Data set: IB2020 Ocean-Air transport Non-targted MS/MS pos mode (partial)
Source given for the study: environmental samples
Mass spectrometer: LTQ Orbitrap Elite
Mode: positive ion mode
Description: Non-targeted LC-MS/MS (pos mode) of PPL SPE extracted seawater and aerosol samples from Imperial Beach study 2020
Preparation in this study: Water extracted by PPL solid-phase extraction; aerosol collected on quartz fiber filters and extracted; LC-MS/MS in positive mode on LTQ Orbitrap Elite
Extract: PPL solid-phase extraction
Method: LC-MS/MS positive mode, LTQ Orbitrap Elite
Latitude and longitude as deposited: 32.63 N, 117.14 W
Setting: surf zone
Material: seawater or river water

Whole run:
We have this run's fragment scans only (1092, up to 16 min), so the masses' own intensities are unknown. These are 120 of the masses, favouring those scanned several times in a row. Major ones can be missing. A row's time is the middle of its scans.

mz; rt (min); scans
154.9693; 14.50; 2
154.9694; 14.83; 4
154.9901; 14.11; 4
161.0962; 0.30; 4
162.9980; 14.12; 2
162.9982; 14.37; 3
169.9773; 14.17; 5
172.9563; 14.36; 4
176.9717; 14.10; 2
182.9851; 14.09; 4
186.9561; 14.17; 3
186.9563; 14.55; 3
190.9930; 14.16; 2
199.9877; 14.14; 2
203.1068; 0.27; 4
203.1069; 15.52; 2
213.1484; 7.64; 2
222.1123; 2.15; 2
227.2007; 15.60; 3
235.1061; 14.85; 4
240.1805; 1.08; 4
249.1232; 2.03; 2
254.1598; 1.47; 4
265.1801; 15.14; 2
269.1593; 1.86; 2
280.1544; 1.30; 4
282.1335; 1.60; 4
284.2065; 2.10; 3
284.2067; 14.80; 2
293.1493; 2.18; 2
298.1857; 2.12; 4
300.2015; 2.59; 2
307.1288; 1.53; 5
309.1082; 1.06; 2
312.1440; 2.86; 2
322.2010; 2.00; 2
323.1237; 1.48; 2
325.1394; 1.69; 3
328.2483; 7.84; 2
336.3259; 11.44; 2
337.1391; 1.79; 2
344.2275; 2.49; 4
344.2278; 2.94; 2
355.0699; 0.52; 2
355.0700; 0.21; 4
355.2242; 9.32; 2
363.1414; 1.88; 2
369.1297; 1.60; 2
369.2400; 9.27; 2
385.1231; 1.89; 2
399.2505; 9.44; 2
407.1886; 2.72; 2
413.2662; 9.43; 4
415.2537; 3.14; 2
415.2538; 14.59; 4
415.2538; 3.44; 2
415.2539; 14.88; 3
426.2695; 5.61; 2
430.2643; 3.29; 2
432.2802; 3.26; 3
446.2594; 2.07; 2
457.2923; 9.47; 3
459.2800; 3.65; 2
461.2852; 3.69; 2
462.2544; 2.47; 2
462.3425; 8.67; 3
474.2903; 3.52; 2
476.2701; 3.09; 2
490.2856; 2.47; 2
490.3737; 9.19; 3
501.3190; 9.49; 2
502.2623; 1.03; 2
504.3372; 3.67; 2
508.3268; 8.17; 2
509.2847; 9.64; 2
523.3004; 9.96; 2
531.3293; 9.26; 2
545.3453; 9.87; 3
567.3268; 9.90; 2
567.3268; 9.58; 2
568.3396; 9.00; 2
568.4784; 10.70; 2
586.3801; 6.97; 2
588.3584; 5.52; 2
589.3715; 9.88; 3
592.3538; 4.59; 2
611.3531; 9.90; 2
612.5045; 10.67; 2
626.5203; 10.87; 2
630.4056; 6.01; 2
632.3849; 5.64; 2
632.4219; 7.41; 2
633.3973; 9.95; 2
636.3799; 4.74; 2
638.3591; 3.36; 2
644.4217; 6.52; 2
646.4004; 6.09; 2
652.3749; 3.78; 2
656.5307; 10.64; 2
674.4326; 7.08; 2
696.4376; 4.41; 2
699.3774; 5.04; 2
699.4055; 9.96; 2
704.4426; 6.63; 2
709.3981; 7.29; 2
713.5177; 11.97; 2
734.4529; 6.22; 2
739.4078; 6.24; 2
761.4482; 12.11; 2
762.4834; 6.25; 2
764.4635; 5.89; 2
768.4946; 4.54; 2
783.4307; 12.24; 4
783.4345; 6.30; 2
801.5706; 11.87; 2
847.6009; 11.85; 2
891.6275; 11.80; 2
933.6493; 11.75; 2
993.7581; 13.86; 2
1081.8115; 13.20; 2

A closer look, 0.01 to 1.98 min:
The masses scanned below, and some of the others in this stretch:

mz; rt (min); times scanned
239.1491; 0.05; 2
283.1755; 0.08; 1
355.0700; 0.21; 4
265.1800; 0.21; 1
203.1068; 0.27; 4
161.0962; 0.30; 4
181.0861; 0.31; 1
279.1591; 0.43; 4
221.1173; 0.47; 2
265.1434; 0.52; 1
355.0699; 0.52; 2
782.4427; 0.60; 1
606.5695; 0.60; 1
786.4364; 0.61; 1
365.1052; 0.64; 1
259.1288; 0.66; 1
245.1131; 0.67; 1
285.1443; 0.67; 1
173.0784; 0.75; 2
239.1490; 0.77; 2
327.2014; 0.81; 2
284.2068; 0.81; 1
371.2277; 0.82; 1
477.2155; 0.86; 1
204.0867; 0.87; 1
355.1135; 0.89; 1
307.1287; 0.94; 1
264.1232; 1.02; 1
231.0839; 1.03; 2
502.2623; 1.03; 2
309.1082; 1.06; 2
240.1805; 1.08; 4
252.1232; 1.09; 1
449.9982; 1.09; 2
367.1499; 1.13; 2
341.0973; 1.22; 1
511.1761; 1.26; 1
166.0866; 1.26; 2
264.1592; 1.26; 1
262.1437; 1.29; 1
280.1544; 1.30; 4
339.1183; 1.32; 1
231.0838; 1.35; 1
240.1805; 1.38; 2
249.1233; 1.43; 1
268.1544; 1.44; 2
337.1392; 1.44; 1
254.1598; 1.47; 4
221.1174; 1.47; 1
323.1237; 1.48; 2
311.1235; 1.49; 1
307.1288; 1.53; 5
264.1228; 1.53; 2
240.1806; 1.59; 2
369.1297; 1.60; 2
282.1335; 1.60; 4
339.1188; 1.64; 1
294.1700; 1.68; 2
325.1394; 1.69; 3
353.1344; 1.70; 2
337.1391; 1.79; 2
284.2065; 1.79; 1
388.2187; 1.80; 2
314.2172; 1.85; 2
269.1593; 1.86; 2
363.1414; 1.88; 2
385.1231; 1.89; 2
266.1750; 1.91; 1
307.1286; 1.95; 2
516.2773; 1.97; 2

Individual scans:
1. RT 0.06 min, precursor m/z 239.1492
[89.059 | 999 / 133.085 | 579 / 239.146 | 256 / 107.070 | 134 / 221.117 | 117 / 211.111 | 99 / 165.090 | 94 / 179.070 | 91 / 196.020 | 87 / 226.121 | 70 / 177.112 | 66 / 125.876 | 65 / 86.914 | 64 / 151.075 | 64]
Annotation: Ion C10H23O6+, likely [M+H]+ of C10H22O6; structure open.
Ranked candidates for C10H22O6 [M+H]+: pentaethylene glycol, OCCOCCOCCOCCOCCO, p=39%; other, p=61%
Peaks: 239.146 C10H23O6+ (precursor); 177.112 C8H17O4+ (C2H6O2 lost); 151.075 C9H11O2+; 107.070 C4H11O3+ (C6H12O3 lost); 89.059 C4H9O2+ (C6H14O4 lost)

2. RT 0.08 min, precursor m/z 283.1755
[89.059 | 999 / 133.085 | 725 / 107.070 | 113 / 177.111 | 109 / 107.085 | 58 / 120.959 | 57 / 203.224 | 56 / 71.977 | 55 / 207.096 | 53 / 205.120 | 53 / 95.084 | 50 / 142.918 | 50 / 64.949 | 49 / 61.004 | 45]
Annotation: [M+H]+ of C12H26O7; probably Hexaethylene glycol, OCCOCCOCCOCCOCCOCCO or a near isomer. Class: Organooxygen compounds.
Ranked candidates for C12H26O7 [M+H]+: Hexaethylene glycol, OCCOCCOCCOCCOCCOCCO, p=40%; other, p=60%
Peaks: 177.111 C8H17O4+ (C4H10O3 lost); 107.085 C8H11+; 107.070 C4H11O3+ (C8H16O4 lost); 95.084 C7H11+; 89.059 C4H9O2+ (C8H18O5 lost)

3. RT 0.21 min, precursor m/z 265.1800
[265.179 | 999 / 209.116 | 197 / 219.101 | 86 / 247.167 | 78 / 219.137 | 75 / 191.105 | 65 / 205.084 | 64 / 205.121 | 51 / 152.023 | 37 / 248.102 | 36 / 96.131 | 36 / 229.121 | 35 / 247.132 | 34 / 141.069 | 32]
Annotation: Composition C16H25O3+; not identified further. This scan alone may not settle the call.

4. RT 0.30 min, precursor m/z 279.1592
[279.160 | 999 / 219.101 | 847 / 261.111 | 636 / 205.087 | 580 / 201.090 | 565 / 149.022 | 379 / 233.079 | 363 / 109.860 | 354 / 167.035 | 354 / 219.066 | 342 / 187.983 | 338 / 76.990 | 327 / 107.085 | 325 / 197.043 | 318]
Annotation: Ion C16H23O4+, likely [M+H]+ of C16H22O4; structure open.

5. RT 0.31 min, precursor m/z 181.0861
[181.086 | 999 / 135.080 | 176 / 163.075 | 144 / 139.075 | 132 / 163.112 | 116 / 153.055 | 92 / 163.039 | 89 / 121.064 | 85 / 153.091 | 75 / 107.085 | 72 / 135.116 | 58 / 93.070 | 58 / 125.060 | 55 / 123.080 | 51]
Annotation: Ion C10H13O3+, likely [M+H]+ of C10H12O3; structure open.
Ranked candidates for C10H12O3 [M+H]+: COc1ccc(CCC(=O)O)cc1, p=11%; other, p=89%
Peaks: 181.086 C10H13O3+ (precursor); 163.075 C10H11O2+ (H2O lost); 153.091 C9H13O2+ (CO lost); 153.055 C8H9O3+ (C2H4 lost); 139.075 C8H11O2+ (C2H2O lost); 135.080 C9H11O+ (CH2O2 lost); 125.060 C7H9O2+ (C3H4O lost); 123.080 C8H11O+ (C2H2O2 lost); 121.064 C8H9O+ (C2H4O2 lost); 107.085 C8H11+ (C2H2O3 lost); 93.070 C7H9+ (C3H4O3 lost)

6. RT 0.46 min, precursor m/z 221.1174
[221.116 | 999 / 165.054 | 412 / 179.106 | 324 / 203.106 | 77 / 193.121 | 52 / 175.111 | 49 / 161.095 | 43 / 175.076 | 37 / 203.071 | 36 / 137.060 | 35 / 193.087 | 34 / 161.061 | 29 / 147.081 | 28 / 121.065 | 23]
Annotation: Ion C13H17O3+, likely [M+H]+ of C13H16O3; structure open.
Peaks: 221.116 C13H17O3+ (precursor); 203.106 C13H15O2+ (H2O lost); 193.121 C12H17O2+ (CO lost); 179.106 C11H15O2+ (C2H2O lost); 175.111 C12H15O+ (CH2O2 lost); 165.054 C9H9O3+ (C4H8 lost); 161.095 C11H13O+ (C2H4O2 lost); 147.081 C10H11O+ (C3H6O2 lost); 137.060 C8H9O2+ (C5H8O lost)

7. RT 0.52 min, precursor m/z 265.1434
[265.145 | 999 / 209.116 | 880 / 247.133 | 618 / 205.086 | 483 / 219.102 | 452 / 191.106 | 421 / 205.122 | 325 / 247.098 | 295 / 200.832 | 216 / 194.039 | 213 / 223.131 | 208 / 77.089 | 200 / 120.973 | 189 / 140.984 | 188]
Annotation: Composition C15H21O4+; not identified further.

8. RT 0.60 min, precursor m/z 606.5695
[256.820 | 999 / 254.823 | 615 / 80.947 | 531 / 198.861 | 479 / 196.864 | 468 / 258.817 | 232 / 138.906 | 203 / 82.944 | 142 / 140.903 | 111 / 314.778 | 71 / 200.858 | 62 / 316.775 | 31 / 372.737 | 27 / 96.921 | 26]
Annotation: Likely inorganic or metal-containing ion.

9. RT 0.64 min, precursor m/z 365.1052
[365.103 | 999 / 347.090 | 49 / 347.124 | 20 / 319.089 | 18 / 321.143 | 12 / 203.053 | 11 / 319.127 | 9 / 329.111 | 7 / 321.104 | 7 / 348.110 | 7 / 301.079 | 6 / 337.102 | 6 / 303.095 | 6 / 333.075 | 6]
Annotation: Ion formula probably C12H22NaO11+.

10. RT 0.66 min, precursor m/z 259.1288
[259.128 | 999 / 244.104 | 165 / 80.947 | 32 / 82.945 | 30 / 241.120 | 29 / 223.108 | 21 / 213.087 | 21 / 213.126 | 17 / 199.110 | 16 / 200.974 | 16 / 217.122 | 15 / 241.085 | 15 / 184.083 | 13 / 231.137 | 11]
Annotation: Ion C11H19N2O5+, likely [M+H]+ of C11H18N2O5; structure open. This scan alone may not settle the call.
Ranked candidates for C11H18N2O5 [M+H]+: aplysiapalythine C, CN=C1CC(O)(CO)CC(NCC(=O)O)=C1OC, p=26%; COC1=C(NC=C(O)CO)CC(O)(CO)CC1=N (in silico), p=6%; other, p=68%
Peaks: 259.128 C11H19N2O5+ (precursor); 244.104 C10H16N2O5+•; 213.087 C9H13N2O4+ (C2H6O lost)

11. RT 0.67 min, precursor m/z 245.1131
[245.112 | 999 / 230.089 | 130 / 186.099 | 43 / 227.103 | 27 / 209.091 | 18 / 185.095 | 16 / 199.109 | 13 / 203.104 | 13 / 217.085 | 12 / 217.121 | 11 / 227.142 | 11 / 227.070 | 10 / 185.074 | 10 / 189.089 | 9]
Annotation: Tentatively Palythine, COC1=C(NCC(=O)O)CC(O)(CO)CC1=N (C10H16N2O5, [M+H]+). Class: Carboxylic acids and derivatives. This scan alone may not settle the call.
Ranked candidates for C10H16N2O5 [M+H]+: Palythine, COC1=C(NCC(=O)O)CC(O)(CO)CC1=N, p=69%; other, p=31%
Peaks: 245.112 C10H17N2O5+ (precursor); 230.089 C9H14N2O5+•; 209.091 C10H13N2O3+ (2 H2O lost)

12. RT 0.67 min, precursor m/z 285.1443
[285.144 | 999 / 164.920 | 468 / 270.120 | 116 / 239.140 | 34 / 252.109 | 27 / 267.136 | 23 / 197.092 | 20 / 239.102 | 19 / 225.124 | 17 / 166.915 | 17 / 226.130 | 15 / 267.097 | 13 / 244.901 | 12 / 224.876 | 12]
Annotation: Composition C13H21N2O5+; not identified further. This scan alone may not settle the call.

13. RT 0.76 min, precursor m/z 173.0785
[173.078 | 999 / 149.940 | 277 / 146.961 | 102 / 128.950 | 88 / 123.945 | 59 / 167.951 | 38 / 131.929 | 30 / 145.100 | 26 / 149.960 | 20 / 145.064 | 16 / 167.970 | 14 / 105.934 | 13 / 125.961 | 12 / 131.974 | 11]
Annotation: Likely inorganic or metal-containing ion.

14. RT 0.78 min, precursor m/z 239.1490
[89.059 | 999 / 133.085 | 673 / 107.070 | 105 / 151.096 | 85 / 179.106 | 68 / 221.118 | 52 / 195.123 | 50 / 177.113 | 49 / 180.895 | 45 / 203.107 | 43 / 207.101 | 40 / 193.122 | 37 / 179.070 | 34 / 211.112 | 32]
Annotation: Ion C10H23O6+, likely [M+H]+ of C10H22O6; structure open. This scan alone may not settle the call.
Ranked candidates for C10H22O6 [M+H]+: pentaethylene glycol, OCCOCCOCCOCCOCCO, p=35%; other, p=65%
Peaks: 195.123 C8H19O5+ (C2H4O lost); 151.096 C6H15O4+ (C4H8O2 lost); 107.070 C4H11O3+ (C6H12O3 lost); 89.059 C4H9O2+ (C6H14O4 lost)

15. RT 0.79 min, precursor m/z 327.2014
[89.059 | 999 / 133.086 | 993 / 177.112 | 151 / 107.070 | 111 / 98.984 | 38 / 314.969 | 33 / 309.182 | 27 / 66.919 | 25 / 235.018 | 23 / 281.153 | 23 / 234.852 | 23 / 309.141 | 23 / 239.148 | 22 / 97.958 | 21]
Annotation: [M+H]+ of C14H30O8; probably heptaethylene glycol, OCCOCCOCCOCCOCCOCCOCCO or a near isomer.
Ranked candidates for C14H30O8 [M+H]+: heptaethylene glycol, OCCOCCOCCOCCOCCOCCOCCO, p=42%; other, p=58%
Peaks: 177.112 C8H17O4+ (C6H14O4 lost); 107.070 C4H11O3+; 89.059 C4H9O2+

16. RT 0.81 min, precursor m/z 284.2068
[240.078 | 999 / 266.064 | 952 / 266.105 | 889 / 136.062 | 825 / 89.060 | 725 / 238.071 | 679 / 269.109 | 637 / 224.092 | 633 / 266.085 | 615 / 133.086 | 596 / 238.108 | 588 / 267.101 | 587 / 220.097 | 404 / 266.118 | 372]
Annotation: Composition C12H30NO6+; not identified further. This scan alone may not settle the call.

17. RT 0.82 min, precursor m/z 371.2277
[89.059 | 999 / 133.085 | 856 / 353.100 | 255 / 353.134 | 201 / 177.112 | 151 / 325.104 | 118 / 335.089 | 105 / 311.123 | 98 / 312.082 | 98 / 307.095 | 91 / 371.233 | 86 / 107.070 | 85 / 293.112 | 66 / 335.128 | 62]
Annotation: Likely Octaethylene glycol, OCCOCCOCCOCCOCCOCCOCCOCCO (C16H34O9, [M+H]+).
Ranked candidates for C16H34O9 [M+H]+: Octaethylene glycol, OCCOCCOCCOCCOCCOCCOCCOCCO, p=74%; other, p=26%
Peaks: 177.112 C8H17O4+ (C8H18O5 lost); 107.070 C4H11O3+; 89.059 C4H9O2+

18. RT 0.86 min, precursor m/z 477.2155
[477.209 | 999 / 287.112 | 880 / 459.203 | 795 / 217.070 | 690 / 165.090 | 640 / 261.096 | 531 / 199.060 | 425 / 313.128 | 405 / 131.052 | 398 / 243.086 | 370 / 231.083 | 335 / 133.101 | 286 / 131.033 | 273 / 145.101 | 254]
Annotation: Neutral losses: H2O to 459.203. By mass alone: 165.090 C10H13O2+, 145.101 C11H13+, 131.033 C5H7O4+. Ranked ion formulas (unconfirmed): C22H37O9S+, score 0.20.

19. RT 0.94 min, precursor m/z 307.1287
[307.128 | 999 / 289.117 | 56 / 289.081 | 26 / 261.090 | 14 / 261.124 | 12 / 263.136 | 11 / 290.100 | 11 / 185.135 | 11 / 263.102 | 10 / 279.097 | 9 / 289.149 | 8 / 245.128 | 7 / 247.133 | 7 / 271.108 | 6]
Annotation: Composition C15H19N2O5+; not identified further.

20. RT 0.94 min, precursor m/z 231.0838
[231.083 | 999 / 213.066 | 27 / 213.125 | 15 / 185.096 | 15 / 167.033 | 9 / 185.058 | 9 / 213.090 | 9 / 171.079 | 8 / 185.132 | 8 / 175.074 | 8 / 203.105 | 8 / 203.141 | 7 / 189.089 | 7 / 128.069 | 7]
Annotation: Composition C8H16NaO6+; not identified further. Another ion of the same compound would help confirm this.

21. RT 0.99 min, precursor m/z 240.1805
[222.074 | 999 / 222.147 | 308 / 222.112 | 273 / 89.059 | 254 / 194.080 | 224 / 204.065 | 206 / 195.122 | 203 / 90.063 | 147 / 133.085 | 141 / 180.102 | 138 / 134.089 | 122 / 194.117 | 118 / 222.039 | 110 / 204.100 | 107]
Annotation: Composition C10H26NO5+; not identified further. This scan alone may not settle the call.

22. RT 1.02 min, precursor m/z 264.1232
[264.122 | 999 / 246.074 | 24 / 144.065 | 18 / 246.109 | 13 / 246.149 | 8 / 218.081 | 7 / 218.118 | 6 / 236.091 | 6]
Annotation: Ion formula probably C14H18NO4+.

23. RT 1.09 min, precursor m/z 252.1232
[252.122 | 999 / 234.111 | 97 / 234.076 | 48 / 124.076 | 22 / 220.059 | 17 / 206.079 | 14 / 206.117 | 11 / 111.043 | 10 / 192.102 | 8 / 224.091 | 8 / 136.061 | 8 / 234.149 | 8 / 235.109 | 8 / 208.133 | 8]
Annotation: Ion C13H18NO4+, likely [M+H]+ of C13H17NO4; structure open.
Peaks: 252.122 C13H18NO4+ (precursor); 234.111 C13H16NO3+ (H2O lost); 224.091 C11H14NO4+ (C2H4 lost); 208.133 C12H18NO2+ (CO2 lost); 206.117 C12H16NO2+ (CH2O2 lost); 192.102 C11H14NO2+ (C2H4O2 lost); 136.061 C4H10NO4+ (C9H8 lost); 124.076 C7H10NO+ (C6H8O3 lost); 111.043 C6H7O2+ (C7H11NO2 lost)

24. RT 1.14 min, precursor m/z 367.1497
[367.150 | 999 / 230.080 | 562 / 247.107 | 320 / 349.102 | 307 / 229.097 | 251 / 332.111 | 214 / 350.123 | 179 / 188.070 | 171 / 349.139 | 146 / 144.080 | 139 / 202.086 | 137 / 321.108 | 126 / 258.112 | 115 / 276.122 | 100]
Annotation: Tentatively Tryptophan 2-C-mannoside, NC(Cc1c(C2OC(CO)C(O)C(O)C2O)[nH]c2ccccc12)C(=O)O (C17H22N2O7, [M+H]+).
Ranked candidates for C17H22N2O7 [M+H]+: Tryptophan 2-C-mannoside, NC(Cc1c(C2OC(CO)C(O)C(O)C2O)[nH]c2ccccc12)C(=O)O, p=60%; O=C(O)C1Cc2c([nH]c3ccccc23)C(C(O)C(O)C(O)C(O)CO)N1, p=10%; 1-beta-D-Glucopyranosyl-L-tryptophan, NC(Cc1cn(C2OC(CO)C(O)C(O)C2O)c2ccccc12)C(=O)O, p=6%; other, p=24%
Peaks: 367.150 C17H23N2O7+ (precursor); 332.111 C17H18NO6+ (H2O + NH3 lost); 321.108 C15H17N2O6+ (C2H6O lost); 276.122 C15H18NO4+ (C2H5NO3 lost); 258.112 C15H16NO3+ (C2H7NO4 lost); 247.107 C13H15N2O3+ (C4H8O4 lost); 230.080 C13H12NO3+ (C4H11NO4 lost); 229.097 C13H13N2O2+ (C4H10O5 lost); 202.086 C12H12NO2+ (C5H11NO5 lost); 188.070 C11H10NO2+ (C6H13NO5 lost); 144.080 C10H10N+

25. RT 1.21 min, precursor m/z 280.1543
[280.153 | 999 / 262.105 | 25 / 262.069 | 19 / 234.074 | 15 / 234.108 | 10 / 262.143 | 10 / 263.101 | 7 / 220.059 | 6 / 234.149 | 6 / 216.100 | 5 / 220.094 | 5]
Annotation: Ion formula probably C15H22NO4+. This scan alone may not settle the call.

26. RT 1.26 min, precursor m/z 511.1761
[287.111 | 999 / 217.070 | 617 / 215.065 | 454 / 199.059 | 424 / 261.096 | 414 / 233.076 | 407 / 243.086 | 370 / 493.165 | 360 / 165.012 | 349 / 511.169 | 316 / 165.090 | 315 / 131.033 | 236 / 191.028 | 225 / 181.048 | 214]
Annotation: By mass alone: 131.033 C5H7O4+.

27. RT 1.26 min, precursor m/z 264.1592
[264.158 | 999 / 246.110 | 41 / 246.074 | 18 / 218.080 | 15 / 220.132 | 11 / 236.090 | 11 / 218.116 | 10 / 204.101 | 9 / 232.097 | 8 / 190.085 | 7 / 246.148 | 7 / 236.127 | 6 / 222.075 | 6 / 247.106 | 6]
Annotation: Composition C15H22NO3+; not identified further. This scan alone may not settle the call.

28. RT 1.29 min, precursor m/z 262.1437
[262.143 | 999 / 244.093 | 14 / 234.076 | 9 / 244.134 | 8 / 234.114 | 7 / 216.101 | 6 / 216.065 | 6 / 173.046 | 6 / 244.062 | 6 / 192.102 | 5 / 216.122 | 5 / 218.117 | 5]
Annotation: Ion formula probably C15H20NO3+. This scan alone may not settle the call.

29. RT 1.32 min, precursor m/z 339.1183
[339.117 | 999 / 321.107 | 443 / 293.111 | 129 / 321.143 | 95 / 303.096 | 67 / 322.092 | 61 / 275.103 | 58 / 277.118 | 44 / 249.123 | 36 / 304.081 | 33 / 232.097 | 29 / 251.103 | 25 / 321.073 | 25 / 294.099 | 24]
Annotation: Ion C15H19N2O7+, likely [M+H]+ of C15H18N2O7; structure open.
Peaks: 339.117 C15H19N2O7+ (precursor); 322.092 C15H16NO7+ (NH3 lost); 321.107 C15H17N2O6+ (H2O lost); 304.081 C15H14NO6+ (H2O + NH3 lost); 303.096 C15H15N2O5+ (2 H2O lost); 293.111 C14H17N2O5+ (CH2O2 lost); 277.118 C14H17N2O4+ (CH2O3 lost); 232.097 C13H14NO3+ (C2H5NO4 lost)

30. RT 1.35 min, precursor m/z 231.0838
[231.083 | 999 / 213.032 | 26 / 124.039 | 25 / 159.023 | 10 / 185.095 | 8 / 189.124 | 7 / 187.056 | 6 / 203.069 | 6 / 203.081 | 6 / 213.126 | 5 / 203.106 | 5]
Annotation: Ion formula probably C8H16NaO6+. This scan alone may not settle the call.

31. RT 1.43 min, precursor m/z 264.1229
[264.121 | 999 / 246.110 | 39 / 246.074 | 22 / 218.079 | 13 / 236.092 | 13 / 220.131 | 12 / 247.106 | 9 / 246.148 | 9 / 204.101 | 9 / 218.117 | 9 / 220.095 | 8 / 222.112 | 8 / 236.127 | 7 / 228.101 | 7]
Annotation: Composition C14H18NO4+; not identified further.

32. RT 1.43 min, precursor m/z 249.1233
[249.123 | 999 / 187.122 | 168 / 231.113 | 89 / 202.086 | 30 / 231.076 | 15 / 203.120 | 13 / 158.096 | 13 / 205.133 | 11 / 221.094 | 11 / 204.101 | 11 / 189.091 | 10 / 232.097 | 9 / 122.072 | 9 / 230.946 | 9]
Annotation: Ion C13H17N2O3+, likely [M+H]+ of C13H16N2O3; structure open.
Peaks: 249.123 C13H17N2O3+ (precursor); 231.113 C13H15N2O2+ (H2O lost); 205.133 C12H17N2O+ (CO2 lost); 204.101 C12H14NO2+ (CH3NO lost); 202.086 C12H12NO2+ (CH5NO lost); 189.091 C12H13O2+ (CH4N2O lost); 187.122 C12H15N2+ (CH2O3 lost); 158.096 C11H12N+ (C2H5NO3 lost)

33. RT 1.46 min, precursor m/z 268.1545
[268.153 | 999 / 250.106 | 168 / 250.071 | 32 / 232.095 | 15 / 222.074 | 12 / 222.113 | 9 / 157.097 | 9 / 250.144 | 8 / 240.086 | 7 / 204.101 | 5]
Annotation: Ion formula probably C14H22NO4+. Another ion of the same compound would help confirm this.

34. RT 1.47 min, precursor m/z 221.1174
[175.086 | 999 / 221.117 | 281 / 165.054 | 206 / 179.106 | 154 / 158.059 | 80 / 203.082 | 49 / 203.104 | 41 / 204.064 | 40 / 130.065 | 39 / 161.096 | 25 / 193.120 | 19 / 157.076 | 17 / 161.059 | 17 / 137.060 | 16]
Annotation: Ion formula probably C13H17O3+.

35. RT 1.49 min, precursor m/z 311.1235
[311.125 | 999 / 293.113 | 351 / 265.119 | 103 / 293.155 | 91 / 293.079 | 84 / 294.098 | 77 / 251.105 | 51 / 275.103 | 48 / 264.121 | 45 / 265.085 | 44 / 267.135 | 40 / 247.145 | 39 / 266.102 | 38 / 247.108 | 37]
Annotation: Neutral losses: CH3NO to 266.102.

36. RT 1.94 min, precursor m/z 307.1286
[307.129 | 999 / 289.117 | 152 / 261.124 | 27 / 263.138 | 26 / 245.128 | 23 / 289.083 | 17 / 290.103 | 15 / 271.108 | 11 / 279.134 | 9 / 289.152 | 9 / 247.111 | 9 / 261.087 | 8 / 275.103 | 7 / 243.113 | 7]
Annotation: Composition C15H19N2O5+; not identified further.
Peaks: 307.129 C15H19N2O5+ (precursor); 289.117 C15H17N2O4+ (H2O lost); 275.103 C14H15N2O4+ (CH4O lost); 263.138 C14H19N2O3+ (CO2 lost); 261.087 C13H13N2O4+ (C2H6O lost); 245.128 C14H17N2O2+ (CH2O3 lost); 243.113 C14H15N2O2+ (CH2O2 + H2O lost)

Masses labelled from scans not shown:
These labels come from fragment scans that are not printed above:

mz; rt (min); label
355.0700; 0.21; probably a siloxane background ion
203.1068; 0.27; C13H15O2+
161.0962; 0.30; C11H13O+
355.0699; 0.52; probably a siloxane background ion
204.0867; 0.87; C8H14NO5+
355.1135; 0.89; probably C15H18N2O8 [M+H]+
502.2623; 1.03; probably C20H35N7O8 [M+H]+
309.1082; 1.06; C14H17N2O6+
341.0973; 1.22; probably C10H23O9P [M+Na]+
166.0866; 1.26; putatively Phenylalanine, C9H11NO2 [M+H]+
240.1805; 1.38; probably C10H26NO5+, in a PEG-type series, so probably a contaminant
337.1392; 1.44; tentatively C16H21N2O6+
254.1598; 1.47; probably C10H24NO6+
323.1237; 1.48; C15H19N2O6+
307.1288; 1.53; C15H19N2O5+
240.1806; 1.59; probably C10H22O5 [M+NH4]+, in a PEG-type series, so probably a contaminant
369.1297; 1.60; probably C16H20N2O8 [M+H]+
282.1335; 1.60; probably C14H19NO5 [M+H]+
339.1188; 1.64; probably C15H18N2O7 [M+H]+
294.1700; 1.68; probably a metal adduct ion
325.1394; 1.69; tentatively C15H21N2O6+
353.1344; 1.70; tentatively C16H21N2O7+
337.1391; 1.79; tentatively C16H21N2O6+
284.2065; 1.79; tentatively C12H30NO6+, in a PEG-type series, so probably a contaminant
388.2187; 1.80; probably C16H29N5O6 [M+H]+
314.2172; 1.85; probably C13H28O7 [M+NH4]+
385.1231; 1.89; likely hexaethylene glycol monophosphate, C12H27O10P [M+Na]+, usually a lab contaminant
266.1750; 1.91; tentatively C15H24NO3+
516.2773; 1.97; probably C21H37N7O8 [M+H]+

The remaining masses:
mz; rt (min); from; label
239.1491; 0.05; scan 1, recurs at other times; probably C10H22O6 [M+H]+ (perhaps background, or a peak's tail)
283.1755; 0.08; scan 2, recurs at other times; likely Hexaethylene glycol or an isomer, C12H26O7 [M+H]+, usually a lab contaminant (perhaps background, or a peak's tail)
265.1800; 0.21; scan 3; probably C16H25O3+
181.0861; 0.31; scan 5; probably C10H12O3 [M+H]+
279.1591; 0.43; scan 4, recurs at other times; probably C16H22O4 [M+H]+ (perhaps background, or a peak's tail)
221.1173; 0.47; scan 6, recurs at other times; probably C13H16O3 [M+H]+ (perhaps background, or a peak's tail)
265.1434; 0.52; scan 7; probably C15H21O4+
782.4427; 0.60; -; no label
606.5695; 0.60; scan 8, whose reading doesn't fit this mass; no label
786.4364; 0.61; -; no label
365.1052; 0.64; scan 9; tentatively C12H22NaO11+
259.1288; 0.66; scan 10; probably C11H18N2O5 [M+H]+
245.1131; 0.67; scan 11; tentatively Palythine, C10H16N2O5 [M+H]+
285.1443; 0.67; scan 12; probably C13H21N2O5+
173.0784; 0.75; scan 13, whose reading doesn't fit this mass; no label
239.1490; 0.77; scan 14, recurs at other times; probably C10H22O6 [M+H]+ (perhaps background, or a peak's tail)
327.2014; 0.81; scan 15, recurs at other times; likely heptaethylene glycol or an isomer, C14H30O8 [M+H]+, usually a lab contaminant (perhaps background, or a peak's tail)
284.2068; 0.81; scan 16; probably C12H30NO6+
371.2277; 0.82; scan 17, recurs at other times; likely Octaethylene glycol, C16H34O9 [M+H]+, usually a lab contaminant (perhaps background, or a peak's tail)
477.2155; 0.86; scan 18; no label
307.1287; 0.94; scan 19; probably C15H19N2O5+
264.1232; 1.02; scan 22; tentatively C14H18NO4+
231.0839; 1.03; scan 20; probably C8H16NaO6+
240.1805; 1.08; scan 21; probably C10H26NO5+
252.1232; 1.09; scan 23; probably C13H17NO4 [M+H]+
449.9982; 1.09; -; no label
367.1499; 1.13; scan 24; tentatively Tryptophan 2-C-mannoside, C17H22N2O7 [M+H]+
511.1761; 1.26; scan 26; no label
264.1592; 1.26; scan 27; probably C15H22NO3+
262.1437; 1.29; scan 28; tentatively C15H20NO3+
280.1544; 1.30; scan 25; tentatively C15H22NO4+
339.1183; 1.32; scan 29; probably C15H18N2O7 [M+H]+
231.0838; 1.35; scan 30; tentatively C8H16NaO6+
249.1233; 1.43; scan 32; probably C13H16N2O3 [M+H]+
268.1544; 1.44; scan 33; tentatively C14H22NO4+
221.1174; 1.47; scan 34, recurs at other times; tentatively C13H17O3+ (perhaps background, or a peak's tail)
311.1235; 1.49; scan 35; no label
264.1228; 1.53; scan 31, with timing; probably [M+H-H2O]+ of the molecule that gives 282.1335 (C14H19NO5)
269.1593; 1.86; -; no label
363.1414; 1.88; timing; probably [M+H]+ of the molecule that gives 385.1231 (likely hexaethylene glycol monophosphate), usually a lab contaminant
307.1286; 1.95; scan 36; C15H19N2O5+

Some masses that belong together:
- At 1.60 min, 2 masses probably come from one molecule, C14H19NO5: 282.1335 [M+H]+ and 264.1228 [M+H-H2O]+.
- At 1.89 min, 2 masses probably come from one molecule, likely hexaethylene glycol monophosphate (C12H27O10P), usually a lab contaminant: 385.1231 [M+Na]+ and 363.1414 [M+H]+.